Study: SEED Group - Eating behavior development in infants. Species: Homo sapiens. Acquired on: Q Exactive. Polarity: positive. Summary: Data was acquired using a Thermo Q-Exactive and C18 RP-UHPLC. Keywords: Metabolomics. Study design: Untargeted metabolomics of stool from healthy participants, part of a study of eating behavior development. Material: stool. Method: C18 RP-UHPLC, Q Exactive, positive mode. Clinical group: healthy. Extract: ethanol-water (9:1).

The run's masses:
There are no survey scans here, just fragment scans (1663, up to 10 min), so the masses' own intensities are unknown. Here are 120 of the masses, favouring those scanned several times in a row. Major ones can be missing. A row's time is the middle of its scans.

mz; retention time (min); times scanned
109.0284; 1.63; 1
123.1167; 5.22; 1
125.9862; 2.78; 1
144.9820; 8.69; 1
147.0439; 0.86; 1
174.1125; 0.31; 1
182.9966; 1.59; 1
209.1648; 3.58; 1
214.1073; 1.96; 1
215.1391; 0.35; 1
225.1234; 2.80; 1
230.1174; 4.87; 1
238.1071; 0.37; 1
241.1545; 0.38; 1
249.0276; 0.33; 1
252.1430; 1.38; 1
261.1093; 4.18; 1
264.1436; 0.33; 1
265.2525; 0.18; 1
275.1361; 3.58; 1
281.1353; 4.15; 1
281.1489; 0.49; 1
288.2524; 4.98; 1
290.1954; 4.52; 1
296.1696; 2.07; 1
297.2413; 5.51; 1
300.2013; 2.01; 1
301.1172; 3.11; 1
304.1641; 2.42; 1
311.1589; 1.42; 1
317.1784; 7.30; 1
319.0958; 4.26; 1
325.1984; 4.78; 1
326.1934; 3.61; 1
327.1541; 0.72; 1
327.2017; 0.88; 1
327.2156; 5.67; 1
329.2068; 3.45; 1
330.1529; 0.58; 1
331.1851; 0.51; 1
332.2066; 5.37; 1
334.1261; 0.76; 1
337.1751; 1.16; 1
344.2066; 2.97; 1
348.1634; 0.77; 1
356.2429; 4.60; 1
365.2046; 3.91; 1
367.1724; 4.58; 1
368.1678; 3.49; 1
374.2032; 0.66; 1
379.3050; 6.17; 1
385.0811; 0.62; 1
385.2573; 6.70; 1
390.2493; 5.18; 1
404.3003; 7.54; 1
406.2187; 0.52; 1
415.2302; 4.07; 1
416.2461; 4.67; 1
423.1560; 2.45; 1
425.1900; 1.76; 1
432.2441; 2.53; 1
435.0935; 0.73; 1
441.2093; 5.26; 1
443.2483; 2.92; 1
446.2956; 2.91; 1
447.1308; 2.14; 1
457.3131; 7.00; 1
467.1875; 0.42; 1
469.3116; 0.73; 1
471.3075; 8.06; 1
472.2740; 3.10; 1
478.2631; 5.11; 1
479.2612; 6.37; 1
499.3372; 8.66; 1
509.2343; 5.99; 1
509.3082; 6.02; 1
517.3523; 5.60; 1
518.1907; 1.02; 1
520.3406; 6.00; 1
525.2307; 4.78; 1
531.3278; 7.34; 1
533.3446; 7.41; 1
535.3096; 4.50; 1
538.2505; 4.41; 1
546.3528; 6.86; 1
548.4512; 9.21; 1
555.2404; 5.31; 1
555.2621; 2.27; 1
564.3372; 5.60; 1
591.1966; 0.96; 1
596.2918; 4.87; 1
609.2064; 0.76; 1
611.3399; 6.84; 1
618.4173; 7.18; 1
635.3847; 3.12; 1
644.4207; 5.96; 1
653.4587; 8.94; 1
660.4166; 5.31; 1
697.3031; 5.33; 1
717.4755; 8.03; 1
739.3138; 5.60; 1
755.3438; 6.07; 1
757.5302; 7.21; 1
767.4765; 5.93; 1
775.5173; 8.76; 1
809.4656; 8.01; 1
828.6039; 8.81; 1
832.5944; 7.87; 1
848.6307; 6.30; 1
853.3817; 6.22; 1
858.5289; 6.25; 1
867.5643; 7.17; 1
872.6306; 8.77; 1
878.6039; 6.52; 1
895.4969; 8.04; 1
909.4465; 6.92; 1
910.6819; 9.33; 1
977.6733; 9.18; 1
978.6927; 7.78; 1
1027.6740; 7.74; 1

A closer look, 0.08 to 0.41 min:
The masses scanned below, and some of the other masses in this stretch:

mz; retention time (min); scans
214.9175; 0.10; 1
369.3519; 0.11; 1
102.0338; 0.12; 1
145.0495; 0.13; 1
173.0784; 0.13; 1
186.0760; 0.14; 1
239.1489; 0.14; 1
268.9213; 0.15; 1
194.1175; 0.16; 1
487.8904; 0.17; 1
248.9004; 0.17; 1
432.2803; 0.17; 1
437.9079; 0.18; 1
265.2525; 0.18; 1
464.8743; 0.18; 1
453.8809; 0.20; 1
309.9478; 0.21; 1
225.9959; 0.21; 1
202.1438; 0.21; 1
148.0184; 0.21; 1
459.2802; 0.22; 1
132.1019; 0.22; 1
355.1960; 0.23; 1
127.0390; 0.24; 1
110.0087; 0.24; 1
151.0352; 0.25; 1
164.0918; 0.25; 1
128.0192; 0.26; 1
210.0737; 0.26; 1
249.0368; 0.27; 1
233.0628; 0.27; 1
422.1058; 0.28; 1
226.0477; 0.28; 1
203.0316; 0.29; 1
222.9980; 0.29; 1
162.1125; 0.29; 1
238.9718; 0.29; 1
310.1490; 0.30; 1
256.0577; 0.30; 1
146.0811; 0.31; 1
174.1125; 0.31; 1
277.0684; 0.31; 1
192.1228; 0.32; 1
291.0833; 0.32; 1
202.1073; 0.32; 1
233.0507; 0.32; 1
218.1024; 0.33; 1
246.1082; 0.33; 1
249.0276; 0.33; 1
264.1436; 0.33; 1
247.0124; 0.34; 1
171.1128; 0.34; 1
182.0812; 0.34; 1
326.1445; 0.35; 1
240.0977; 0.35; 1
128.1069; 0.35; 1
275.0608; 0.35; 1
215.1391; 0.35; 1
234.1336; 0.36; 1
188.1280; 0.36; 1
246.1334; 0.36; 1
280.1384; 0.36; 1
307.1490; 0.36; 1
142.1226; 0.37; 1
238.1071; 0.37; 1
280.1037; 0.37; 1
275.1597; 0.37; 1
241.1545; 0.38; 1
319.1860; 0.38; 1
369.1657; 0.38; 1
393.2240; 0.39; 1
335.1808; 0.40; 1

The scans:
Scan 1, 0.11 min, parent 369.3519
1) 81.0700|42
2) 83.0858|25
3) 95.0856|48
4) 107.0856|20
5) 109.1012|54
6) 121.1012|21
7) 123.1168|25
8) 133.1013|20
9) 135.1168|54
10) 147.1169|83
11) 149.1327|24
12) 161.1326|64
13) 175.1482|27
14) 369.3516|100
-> Ion formula C27H45+; adduct and structure open. Likely class: Steroids and steroid derivatives.
Fragment ions:
  81.0700 C6H9+
  83.0858 C6H11+
  95.0856 C7H11+
  107.0856 C8H11+
  109.1012 C8H13+
  121.1012 C9H13+
  123.1168 C9H15+
  135.1168 C10H15+
  147.1169 C11H15+
  149.1327 C11H17+
  161.1326 C12H17+
  175.1482 C13H19+
  369.3516 C27H45+ precursor

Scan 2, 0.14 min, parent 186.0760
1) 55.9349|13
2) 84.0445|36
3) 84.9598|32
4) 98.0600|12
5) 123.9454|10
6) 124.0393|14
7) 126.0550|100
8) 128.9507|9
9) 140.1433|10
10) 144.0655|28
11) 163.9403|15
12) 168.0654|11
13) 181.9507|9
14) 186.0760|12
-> Ion formula C8H12NO4+; adduct and structure open.
Possible structures for C8H13NO5 [M+H-H2O]+ (probability):
  CC(=O)NC1C2OCC(O2)C(O)C1O 17%
  something else 83%
Fragment ions:
  84.0445 C4H6NO+
  98.0600 C5H8NO+
  124.0393 C6H6NO2+
  126.0550 C6H8NO2+
  144.0655 C6H10NO3+
  168.0654 C8H10NO3+
  186.0760 C8H12NO4+ precursor

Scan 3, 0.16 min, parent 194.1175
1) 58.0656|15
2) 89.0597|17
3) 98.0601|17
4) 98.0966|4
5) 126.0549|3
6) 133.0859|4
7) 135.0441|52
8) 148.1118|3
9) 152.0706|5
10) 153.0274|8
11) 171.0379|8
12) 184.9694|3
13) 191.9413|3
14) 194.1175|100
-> Ion formula C11H16NO2+; adduct and structure open.
Possible structures for C11H16NO2 [M]+ (probability):
  C[N+](C)(C)CC(=O)c1ccc(O)cc1 (in silico) 6%
  (4-carboxyphenyl)methyl-trimethylazanium, C[N+](C)(C)Cc1ccc(C(=O)O)cc1 4%
  something else 90%
Fragment ions:
  58.0656 C3H8N+
  98.0601 C5H8NO+
  98.0966 C6H12N+
  126.0549 C6H8NO2+
  135.0441 C8H7O2+
  148.1118 C10H14N+
  152.0706 C8H10NO2+
  194.1175 C11H16NO2+ precursor

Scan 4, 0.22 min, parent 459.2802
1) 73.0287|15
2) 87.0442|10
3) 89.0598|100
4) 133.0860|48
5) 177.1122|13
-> Best structure, with high confidence: decaethylene glycol, OCCOCCOCCOCCOCCOCCOCCOCCOCCOCCO (C20H42O11, [M+H]+). Likely class: Organooxygen compounds.
Possible structures for C20H42O11 [M+H]+ (probability):
  decaethylene glycol, OCCOCCOCCOCCOCCOCCOCCOCCOCCOCCO 92%
  something else 8%
Fragment ions:
  73.0287 C3H5O2+
  87.0442 C4H7O2+
  89.0598 C4H9O2+ from *CCOCCO
  177.1122 C8H17O4+ from *CCOCCOCCOCCO

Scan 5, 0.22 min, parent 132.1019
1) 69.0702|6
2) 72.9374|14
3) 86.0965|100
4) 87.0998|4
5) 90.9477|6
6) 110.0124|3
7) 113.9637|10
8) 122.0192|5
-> Ion C6H14NO2+, likely [M+H]+ of C6H13NO2; structure open. Likely class: Carboxylic acids and derivatives.
Possible structures for C6H13NO2 [M+H]+ (probability):
  Leucine, CC(C)CC(N)C(=O)O 26%
  Isoleucine, CCC(C)C(N)C(=O)O 12%
  Norleucine, CCCCC(N)C(=O)O 5%
  something else 57%
Fragment ions:
  69.0702 C5H9+
  86.0965 C5H12N+

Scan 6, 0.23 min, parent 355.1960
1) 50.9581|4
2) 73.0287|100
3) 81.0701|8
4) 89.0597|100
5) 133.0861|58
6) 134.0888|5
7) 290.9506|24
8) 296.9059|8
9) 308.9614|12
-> Ion C15H31O9+, likely [M+H]+ of C15H30O9; structure open. Likely class: Carboxylic acids and derivatives.
Possible structures for C15H30O9 [M+H]+ (probability):
  O=COCCOCCOCCOCCOCCOCCOCCO (in silico) 22%
  something else 78%
Fragment ions:
  73.0287 C3H5O2+
  81.0701 C6H9+
  89.0597 C4H9O2+

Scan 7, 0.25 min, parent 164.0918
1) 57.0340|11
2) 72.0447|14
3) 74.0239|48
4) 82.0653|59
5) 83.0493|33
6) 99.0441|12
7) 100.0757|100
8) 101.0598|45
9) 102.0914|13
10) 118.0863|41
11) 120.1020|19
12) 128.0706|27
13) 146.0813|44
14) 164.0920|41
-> Ion C6H14NO4+, likely [M+H]+ of C6H13NO4; structure open. Likely class: Carboxylic acids and derivatives.
Fragment ions:
  57.0340 C3H5O+
  72.0447 C3H6NO+
  74.0239 C2H4NO2+
  82.0653 C5H8N+
  83.0493 C5H7O+
  99.0441 C5H7O2+
  100.0757 C5H10NO+
  101.0598 C5H9O2+
  102.0914 C5H12NO+
  118.0863 C5H12NO2+
  120.1020 C5H14NO2+
  128.0706 C6H10NO2+
  146.0813 C6H12NO3+
  164.0920 C6H14NO4+ precursor

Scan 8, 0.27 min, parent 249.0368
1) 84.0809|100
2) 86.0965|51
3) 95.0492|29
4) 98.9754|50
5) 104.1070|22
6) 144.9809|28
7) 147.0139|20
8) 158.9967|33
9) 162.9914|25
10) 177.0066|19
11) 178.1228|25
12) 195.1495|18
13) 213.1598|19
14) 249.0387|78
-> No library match. Formula: undetermined. Fragments with one fitting formula: 95.0492 C6H7O+.

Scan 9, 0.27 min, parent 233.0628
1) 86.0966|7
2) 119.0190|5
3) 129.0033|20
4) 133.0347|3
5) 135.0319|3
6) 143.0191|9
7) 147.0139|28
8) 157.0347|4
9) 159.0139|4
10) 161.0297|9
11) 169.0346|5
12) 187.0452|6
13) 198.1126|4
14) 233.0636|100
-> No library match. Formula: undetermined.

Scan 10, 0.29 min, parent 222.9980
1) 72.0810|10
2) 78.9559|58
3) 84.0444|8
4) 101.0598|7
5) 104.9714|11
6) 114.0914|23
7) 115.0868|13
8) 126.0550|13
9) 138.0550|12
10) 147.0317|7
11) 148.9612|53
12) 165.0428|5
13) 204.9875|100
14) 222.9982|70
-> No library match. Formula: undetermined. Neutral losses: H2O to 204.9875.

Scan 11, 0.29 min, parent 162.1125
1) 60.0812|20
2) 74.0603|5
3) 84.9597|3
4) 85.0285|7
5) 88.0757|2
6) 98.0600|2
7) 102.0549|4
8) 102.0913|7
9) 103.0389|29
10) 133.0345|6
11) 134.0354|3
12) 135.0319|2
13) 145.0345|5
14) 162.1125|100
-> Ion formula C7H16NO3+; adduct and structure open. Likely class: Organonitrogen compounds.
Fragment ions:
  60.0812 C3H10N+
  74.0603 C3H8NO+
  85.0285 C4H5O2+
  88.0757 C4H10NO+
  98.0600 C5H8NO+
  102.0549 C4H8NO2+
  102.0913 C5H12NO+
  103.0389 C4H7O3+
  162.1125 C7H16NO3+ precursor

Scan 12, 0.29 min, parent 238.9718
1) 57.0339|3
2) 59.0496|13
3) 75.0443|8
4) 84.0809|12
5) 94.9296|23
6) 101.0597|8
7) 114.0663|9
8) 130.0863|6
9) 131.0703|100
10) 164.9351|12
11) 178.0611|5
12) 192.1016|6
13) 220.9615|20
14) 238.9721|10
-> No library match. Formula: undetermined. Neutral losses: H2O to 220.9615.

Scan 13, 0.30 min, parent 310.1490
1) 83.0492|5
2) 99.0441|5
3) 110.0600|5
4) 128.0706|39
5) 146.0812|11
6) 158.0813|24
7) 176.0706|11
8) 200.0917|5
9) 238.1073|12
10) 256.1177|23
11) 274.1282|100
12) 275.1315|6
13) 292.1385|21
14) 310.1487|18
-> Ion formula C12H24NO8+; adduct and structure open. Likely class: Organooxygen compounds.
Fragment ions:
  83.0492 C5H7O+
  99.0441 C5H7O2+
  110.0600 C6H8NO+
  128.0706 C6H10NO2+
  146.0812 C6H12NO3+
  158.0813 C7H12NO3+
  176.0706 C10H10NO2+
  200.0917 C9H14NO4+
  238.1073 C12H16NO4+
  256.1177 C12H18NO5+
  274.1282 C12H20NO6+
  292.1385 C12H22NO7+
  310.1487 C12H24NO8+ precursor

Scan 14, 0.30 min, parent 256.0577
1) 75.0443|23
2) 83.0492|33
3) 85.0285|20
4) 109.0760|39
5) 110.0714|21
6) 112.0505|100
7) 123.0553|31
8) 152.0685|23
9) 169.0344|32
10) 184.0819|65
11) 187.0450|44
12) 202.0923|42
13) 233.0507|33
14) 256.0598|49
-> Ion formula C9H15KNO5+; adduct and structure open. This ion alone may not settle the call.

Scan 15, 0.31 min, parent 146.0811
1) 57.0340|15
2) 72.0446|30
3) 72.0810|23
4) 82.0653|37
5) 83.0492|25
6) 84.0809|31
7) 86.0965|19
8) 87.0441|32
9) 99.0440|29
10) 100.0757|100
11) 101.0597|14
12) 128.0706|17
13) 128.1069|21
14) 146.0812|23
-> Comes out with scan 7, and the two masses fit one molecule, C6H13NO4, as [M+H]+ there and [M+H-H2O]+ here. So this ion is probably C6H12NO3+.
Fragment ions:
  57.0340 C3H5O+
  72.0446 C3H6NO+
  72.0810 C4H10N+
  82.0653 C5H8N+
  83.0492 C5H7O+
  84.0809 C5H10N+
  87.0441 C4H7O2+
  99.0440 C5H7O2+
  100.0757 C5H10NO+
  101.0597 C5H9O2+
  128.0706 C6H10NO2+
  146.0812 C6H12NO3+ precursor

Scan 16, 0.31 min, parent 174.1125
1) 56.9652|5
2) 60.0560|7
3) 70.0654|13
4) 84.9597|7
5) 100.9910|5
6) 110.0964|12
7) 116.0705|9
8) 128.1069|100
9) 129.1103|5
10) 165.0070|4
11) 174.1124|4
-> Ion C8H16NO3+, likely [M+H]+ of C8H15NO3; structure open. Likely class: Carboxylic acids and derivatives.
Possible structures for C8H15NO3 [M+H]+ (probability):
  3-methyl-2-(2-oxopropylamino)butanoic acid, CC(=O)CNC(C(=O)O)C(C)C 18%
  something else 82%
Fragment ions:
  70.0654 C4H8N+
  110.0964 C7H12N+
  116.0705 C5H10NO2+
  128.1069 C7H14NO+
  174.1124 C8H16NO3+ precursor

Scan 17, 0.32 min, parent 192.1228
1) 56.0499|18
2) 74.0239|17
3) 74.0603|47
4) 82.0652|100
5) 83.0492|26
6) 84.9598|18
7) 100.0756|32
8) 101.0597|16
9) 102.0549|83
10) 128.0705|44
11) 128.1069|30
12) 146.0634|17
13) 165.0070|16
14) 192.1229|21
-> Ion C8H18NO4+, likely [M+H]+ of C8H17NO4; structure open. Likely class: Carboxylic acids and derivatives.
Fragment ions:
  56.0499 C3H6N+
  74.0239 C2H4NO2+
  74.0603 C3H8NO+
  82.0652 C5H8N+
  83.0492 C5H7O+
  100.0756 C5H10NO+
  101.0597 C5H9O2+
  102.0549 C4H8NO2+
  128.0705 C6H10NO2+
  128.1069 C7H14NO+
  192.1229 C8H18NO4+ precursor

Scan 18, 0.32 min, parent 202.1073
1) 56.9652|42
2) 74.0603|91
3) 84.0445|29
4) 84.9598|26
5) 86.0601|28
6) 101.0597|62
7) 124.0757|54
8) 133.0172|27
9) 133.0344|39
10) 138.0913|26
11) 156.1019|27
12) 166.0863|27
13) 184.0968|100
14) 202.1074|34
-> Ion formula C9H16NO4+; adduct and structure open.
Fragment ions:
  74.0603 C3H8NO+
  84.0445 C4H6NO+
  86.0601 C4H8NO+
  101.0597 C5H9O2+
  124.0757 C7H10NO+
  138.0913 C8H12NO+
  156.1019 C8H14NO2+
  166.0863 C9H12NO2+
  184.0968 C9H14NO3+
  202.1074 C9H16NO4+ precursor

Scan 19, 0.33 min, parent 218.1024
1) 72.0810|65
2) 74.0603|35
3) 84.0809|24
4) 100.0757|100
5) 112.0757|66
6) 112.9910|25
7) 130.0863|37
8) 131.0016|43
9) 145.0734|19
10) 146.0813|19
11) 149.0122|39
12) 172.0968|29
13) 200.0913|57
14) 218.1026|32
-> Ion C9H16NO5+, likely [M+H]+ of C9H15NO5; structure open.
Fragment ions:
  72.0810 C4H10N+
  74.0603 C3H8NO+
  84.0809 C5H10N+
  100.0757 C5H10NO+
  112.0757 C6H10NO+
  130.0863 C6H12NO2+
  146.0813 C6H12NO3+
  172.0968 C8H14NO3+
  200.0913 C9H14NO4+
  218.1026 C9H16NO5+ precursor

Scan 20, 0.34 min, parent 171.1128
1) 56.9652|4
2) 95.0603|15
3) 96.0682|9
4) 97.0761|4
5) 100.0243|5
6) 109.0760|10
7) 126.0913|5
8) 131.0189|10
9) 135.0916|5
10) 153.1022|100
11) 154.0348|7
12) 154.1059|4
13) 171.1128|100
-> Ion C8H15N2O2+, likely [M+H]+ of C8H14N2O2; structure open.
Possible structures for C8H14N2O2 [M+H]+ (probability):
  CC(O)C(O)Cc1cncn1C (in silico) 6%
  1-(1-methylimidazol-2-yl)butane-2,3-diol, CC(O)C(O)Cc1nccn1C 5%
  something else 89%
Fragment ions:
  95.0603 C5H7N2+
  109.0760 C6H9N2+
  126.0913 C7H12NO+
  135.0916 C8H11N2+
  153.1022 C8H13N2O+
  171.1128 C8H15N2O2+ precursor

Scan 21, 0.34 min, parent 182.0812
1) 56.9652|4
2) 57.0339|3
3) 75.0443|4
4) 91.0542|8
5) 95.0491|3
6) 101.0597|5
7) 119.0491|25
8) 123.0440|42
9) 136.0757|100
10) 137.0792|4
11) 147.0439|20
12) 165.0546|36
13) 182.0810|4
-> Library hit: Tyrosine; C9H11NO3; [M+H]+; c1cc(CC(N)C(=O)O)ccc1O. Compound class: Carboxylic acids and derivatives.
Fragment ions:
  91.0542 C7H7+
  95.0491 C6H7O+
  119.0491 C8H7O+
  123.0440 C7H7O2+
  136.0757 C8H10NO+
  147.0439 C9H7O2+
  165.0546 C9H9O3+
  182.0810 C9H12NO3+ precursor

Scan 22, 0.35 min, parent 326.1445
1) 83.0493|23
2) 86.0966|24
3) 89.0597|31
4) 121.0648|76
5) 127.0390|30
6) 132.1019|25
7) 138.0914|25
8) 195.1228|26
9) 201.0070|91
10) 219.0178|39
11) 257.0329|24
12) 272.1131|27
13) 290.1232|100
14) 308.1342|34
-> Ion formula probably C12H24NO9+.
Possible structures for C12H23NO9 [M+H]+ (probability):
  OCC1NCC(OC2OC(CO)C(O)C(O)C2O)C(O)C1O 4%
  OCC1NCC(O)C(OC2OC(CO)C(O)C(O)C2O)C1O 4%
  O=C(NC1CC(O)C(CO)OC1O)C(O)C(O)C(O)CCO 3%
  something else 89%
Fragment ions:
  83.0493 C5H7O+
  86.0966 C5H12N+
  89.0597 C4H9O2+
  121.0648 C8H9O+
  127.0390 C6H7O3+
  132.1019 C6H14NO2+
  138.0914 C8H12NO+
  195.1228 C8H19O5+
  272.1131 C12H18NO6+
  290.1232 C12H20NO7+
  308.1342 C12H22NO8+

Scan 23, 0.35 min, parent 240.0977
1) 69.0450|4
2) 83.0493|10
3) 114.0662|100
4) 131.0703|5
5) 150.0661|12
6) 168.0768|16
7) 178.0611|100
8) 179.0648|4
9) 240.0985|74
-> Ion formula probably C10H14N3O4+.
Fragment ions:
  83.0493 C5H7O+
  114.0662 C4H8N3O+
  131.0703 C6H11O3+
  150.0661 C7H8N3O+
  168.0768 C7H10N3O2+
  178.0611 C8H8N3O2+
  240.0985 C10H14N3O4+ precursor

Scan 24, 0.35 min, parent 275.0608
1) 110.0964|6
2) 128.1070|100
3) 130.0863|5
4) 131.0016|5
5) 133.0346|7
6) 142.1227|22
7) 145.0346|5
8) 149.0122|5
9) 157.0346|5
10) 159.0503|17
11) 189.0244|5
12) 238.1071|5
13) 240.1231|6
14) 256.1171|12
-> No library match. Formula: undetermined.

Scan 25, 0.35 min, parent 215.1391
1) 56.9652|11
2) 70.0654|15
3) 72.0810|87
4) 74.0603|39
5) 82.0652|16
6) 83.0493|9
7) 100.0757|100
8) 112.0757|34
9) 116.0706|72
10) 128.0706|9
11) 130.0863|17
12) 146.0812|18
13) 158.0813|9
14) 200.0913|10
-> Ion C10H19N2O3+, likely [M+H]+ of C10H18N2O3; structure open.
Fragment ions:
  70.0654 C4H8N+
  72.0810 C4H10N+
  74.0603 C3H8NO+
  82.0652 C5H8N+
  83.0493 C5H7O+
  100.0757 C5H10NO+
  112.0757 C6H10NO+
  116.0706 C5H10NO2+
  128.0706 C6H10NO2+
  130.0863 C6H12NO2+
  146.0812 C6H12NO3+
  158.0813 C7H12NO3+

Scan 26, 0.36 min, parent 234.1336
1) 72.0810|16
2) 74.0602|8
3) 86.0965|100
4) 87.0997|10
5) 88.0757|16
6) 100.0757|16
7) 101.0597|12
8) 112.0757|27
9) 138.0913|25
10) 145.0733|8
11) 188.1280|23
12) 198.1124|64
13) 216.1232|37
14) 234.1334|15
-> Ion C10H20NO5+, likely [M+H]+ of C10H19NO5; structure open.
Fragment ions:
  72.0810 C4H10N+
  74.0602 C3H8NO+
  86.0965 C5H12N+
  88.0757 C4H10NO+
  100.0757 C5H10NO+
  101.0597 C5H9O2+
  112.0757 C6H10NO+
  138.0913 C8H12NO+
  188.1280 C9H18NO3+
  198.1124 C10H16NO3+
  216.1232 C10H18NO4+
  234.1334 C10H20NO5+ precursor

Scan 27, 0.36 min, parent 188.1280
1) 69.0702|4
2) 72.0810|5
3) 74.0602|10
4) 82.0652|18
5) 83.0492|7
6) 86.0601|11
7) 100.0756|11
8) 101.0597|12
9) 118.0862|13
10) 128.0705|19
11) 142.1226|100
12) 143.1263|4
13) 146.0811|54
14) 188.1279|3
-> Ion formula C9H18NO3+; adduct and structure open. Likely class: Carboxylic acids and derivatives.
Fragment ions:
  72.0810 C4H10N+
  74.0602 C3H8NO+
  82.0652 C5H8N+
  83.0492 C5H7O+
  86.0601 C4H8NO+
  100.0756 C5H10NO+
  101.0597 C5H9O2+
  118.0862 C5H12NO2+
  128.0705 C6H10NO2+
  142.1226 C8H16NO+
  146.0811 C6H12NO3+
  188.1279 C9H18NO3+ precursor

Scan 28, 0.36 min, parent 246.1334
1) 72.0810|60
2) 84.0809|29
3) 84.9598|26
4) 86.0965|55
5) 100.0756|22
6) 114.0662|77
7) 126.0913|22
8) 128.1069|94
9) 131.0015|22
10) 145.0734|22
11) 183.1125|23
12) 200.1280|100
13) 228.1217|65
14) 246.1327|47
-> Ion formula C11H20NO5+; adduct and structure open. Likely class: Carboxylic acids and derivatives.
Fragment ions:
  72.0810 C4H10N+
  84.0809 C5H10N+
  86.0965 C5H12N+
  100.0756 C5H10NO+
  126.0913 C7H12NO+
  128.1069 C7H14NO+
  200.1280 C10H18NO3+
  246.1327 C11H20NO5+ precursor

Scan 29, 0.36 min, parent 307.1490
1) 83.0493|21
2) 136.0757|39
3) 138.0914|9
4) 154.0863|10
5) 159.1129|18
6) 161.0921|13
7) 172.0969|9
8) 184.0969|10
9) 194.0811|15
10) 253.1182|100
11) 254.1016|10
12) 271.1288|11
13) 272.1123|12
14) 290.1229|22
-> Ion C12H23N2O7+, likely [M+H]+ of C12H22N2O7; structure open.
Fragment ions:
  83.0493 C5H7O+
  136.0757 C8H10NO+
  138.0914 C8H12NO+
  154.0863 C8H12NO2+
  159.1129 C7H15N2O2+
  161.0921 C6H13N2O3+
  172.0969 C8H14NO3+
  184.0969 C9H14NO3+
  194.0811 C10H12NO3+
  253.1182 C12H17N2O4+
  254.1016 C12H16NO5+
  271.1288 C12H19N2O5+
  272.1123 C12H18NO6+
  290.1229 C12H20NO7+

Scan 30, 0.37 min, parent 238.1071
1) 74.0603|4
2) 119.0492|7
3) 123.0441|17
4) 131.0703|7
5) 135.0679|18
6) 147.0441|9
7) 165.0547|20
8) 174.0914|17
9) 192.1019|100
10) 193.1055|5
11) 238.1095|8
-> Ion formula C12H16NO4+; adduct and structure open. Likely class: Carboxylic acids and derivatives.
Fragment ions:
  119.0492 C8H7O+
  123.0441 C7H7O2+
  131.0703 C6H11O3+
  135.0679 C8H9NO+•
  147.0441 C9H7O2+
  165.0547 C9H9O3+
  174.0914 C11H12NO+
  192.1019 C11H14NO2+
  238.1095 C12H16NO4+ precursor

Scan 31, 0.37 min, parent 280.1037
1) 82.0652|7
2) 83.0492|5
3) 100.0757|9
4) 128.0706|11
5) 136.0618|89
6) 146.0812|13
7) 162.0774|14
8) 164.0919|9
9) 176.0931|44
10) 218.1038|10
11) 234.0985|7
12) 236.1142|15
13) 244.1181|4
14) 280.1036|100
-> Tentatively decoyinine, C=C1OC(CO)(n2cnc3c(N)ncnc32)C(O)C1O or a related isomer (C11H13N5O4, [M+H]+).
Possible structures for C11H13N5O4 [M+H]+ (probability):
  decoyinine, C=C1OC(CO)(n2cnc3c(N)ncnc32)C(O)C1O 35%
  Nc1ncnc2c1ncn2C1(C(=O)O)CCC(O)C1O 3%
  something else 62%
Fragment ions:
  82.0652 C5H8N+
  83.0492 C5H7O+
  100.0757 C5H10NO+
  128.0706 C6H10NO2+
  136.0618 C5H6N5+
  162.0774 C7H8N5+
  176.0931 C8H10N5+
  218.1038 C10H12N5O+
  234.0985 C10H12N5O2+
  236.1142 C10H14N5O2+
  280.1036 C11H14N5O4+ precursor

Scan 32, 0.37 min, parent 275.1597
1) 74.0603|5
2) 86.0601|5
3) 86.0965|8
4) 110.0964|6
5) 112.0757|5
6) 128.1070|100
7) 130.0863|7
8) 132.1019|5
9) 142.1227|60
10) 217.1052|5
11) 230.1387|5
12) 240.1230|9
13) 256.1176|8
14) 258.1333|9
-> Ion C12H23N2O5+, likely [M+H]+ of C12H22N2O5; structure open. Likely class: Carboxylic acids and derivatives.
Fragment ions:
  74.0603 C3H8NO+
  86.0601 C4H8NO+
  86.0965 C5H12N+
  110.0964 C7H12N+
  112.0757 C6H10NO+
  128.1070 C7H14NO+
  130.0863 C6H12NO2+
  132.1019 C6H14NO2+
  142.1227 C8H16NO+
  230.1387 C11H20NO4+
  240.1230 C12H18NO4+
  258.1333 C12H20NO5+

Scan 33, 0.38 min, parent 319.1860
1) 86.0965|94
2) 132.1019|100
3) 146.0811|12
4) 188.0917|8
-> Ion C14H27N2O6+, likely [M+H]+ of C14H26N2O6; structure open. Likely class: Carboxylic acids and derivatives.
Fragment ions:
  86.0965 C5H12N+
  132.1019 C6H14NO2+
  146.0811 C6H12NO3+
  188.0917 C8H14NO4+

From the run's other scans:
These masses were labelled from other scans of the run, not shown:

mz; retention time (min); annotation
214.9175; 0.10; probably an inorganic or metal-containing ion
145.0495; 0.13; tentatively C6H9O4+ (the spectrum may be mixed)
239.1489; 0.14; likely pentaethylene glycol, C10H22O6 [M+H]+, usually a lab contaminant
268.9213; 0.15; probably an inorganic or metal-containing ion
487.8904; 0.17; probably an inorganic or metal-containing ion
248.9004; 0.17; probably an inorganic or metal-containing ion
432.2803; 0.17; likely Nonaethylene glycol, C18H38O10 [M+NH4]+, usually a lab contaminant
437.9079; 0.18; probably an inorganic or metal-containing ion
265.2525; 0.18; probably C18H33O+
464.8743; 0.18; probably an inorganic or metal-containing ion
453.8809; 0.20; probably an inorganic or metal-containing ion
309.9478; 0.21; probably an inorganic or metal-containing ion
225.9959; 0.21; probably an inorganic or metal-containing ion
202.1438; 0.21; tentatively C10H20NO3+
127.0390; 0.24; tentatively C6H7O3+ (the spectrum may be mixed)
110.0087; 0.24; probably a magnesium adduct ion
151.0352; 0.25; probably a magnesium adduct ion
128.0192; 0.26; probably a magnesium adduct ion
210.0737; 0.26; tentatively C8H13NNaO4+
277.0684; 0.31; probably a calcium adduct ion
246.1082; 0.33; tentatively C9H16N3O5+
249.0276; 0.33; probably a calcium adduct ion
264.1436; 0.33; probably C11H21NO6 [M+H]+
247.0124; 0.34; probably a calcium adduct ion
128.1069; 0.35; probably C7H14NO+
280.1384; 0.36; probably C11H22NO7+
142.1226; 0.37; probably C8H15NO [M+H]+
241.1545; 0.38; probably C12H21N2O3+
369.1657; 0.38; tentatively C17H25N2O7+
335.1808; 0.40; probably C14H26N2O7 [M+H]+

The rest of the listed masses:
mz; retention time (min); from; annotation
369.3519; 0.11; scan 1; C27H45+
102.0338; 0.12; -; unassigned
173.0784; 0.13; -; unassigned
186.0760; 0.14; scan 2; C8H12NO4+
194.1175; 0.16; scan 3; C11H16NO2+
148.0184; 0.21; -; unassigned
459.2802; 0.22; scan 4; decaethylene glycol, C20H42O11 [M+H]+, usually a lab contaminant
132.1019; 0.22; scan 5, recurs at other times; probably C6H13NO2 [M+H]+ (perhaps background, or a peak's tail)
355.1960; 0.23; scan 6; probably C15H30O9 [M+H]+
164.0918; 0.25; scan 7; probably C6H13NO4 [M+H]+
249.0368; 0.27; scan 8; unassigned
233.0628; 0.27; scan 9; unassigned
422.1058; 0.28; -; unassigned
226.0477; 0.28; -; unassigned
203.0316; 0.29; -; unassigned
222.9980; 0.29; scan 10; unassigned
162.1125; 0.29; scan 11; C7H16NO3+
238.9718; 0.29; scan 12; unassigned
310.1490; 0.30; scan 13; C12H24NO8+
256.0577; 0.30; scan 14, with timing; probably [M+K]+ of the molecule that gives 218.1024 (C9H15NO5)
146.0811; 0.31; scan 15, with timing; probably [M+H-H2O]+ of the molecule that gives 164.0918 (C6H13NO4)
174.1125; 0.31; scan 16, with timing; probably [M+H-H2O]+ of the molecule that gives 192.1228 (C8H17NO4)
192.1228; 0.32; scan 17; probably C8H17NO4 [M+H]+
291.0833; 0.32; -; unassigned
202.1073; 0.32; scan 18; C9H16NO4+
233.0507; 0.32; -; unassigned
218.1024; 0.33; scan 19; probably C9H15NO5 [M+H]+
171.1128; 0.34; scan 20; probably C8H14N2O2 [M+H]+
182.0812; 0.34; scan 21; putatively Tyrosine, C9H11NO3 [M+H]+
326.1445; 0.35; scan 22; tentatively C12H24NO9+
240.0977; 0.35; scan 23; tentatively C10H14N3O4+
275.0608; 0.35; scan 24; unassigned
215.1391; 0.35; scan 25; probably C10H18N2O3 [M+H]+
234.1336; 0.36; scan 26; probably C10H19NO5 [M+H]+
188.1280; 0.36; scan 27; C9H18NO3+
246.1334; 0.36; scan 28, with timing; probably [M+H-H2O]+ of the molecule that gives 264.1436 (C11H21NO6)
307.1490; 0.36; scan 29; probably C12H22N2O7 [M+H]+
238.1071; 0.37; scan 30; C12H16NO4+
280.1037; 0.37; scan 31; tentatively decoyinine or an isomer, C11H13N5O4 [M+H]+
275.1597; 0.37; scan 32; probably C12H22N2O5 [M+H]+
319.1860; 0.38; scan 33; probably C14H26N2O6 [M+H]+
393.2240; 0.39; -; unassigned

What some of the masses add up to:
- At 0.25 min, 2 masses probably come from one molecule, C6H13NO4: 164.0918 [M+H]+ and 146.0811 [M+H-H2O]+.
- At 0.32 min, 2 masses probably come from one molecule, C8H17NO4: 192.1228 [M+H]+ and 174.1125 [M+H-H2O]+.
- At 0.33 min, 2 masses probably come from one molecule, C9H15NO5: 218.1024 [M+H]+ and 256.0577 [M+K]+.
- At 0.33 min, 2 masses probably come from one molecule, C11H21NO6: 264.1436 [M+H]+ and 246.1334 [M+H-H2O]+.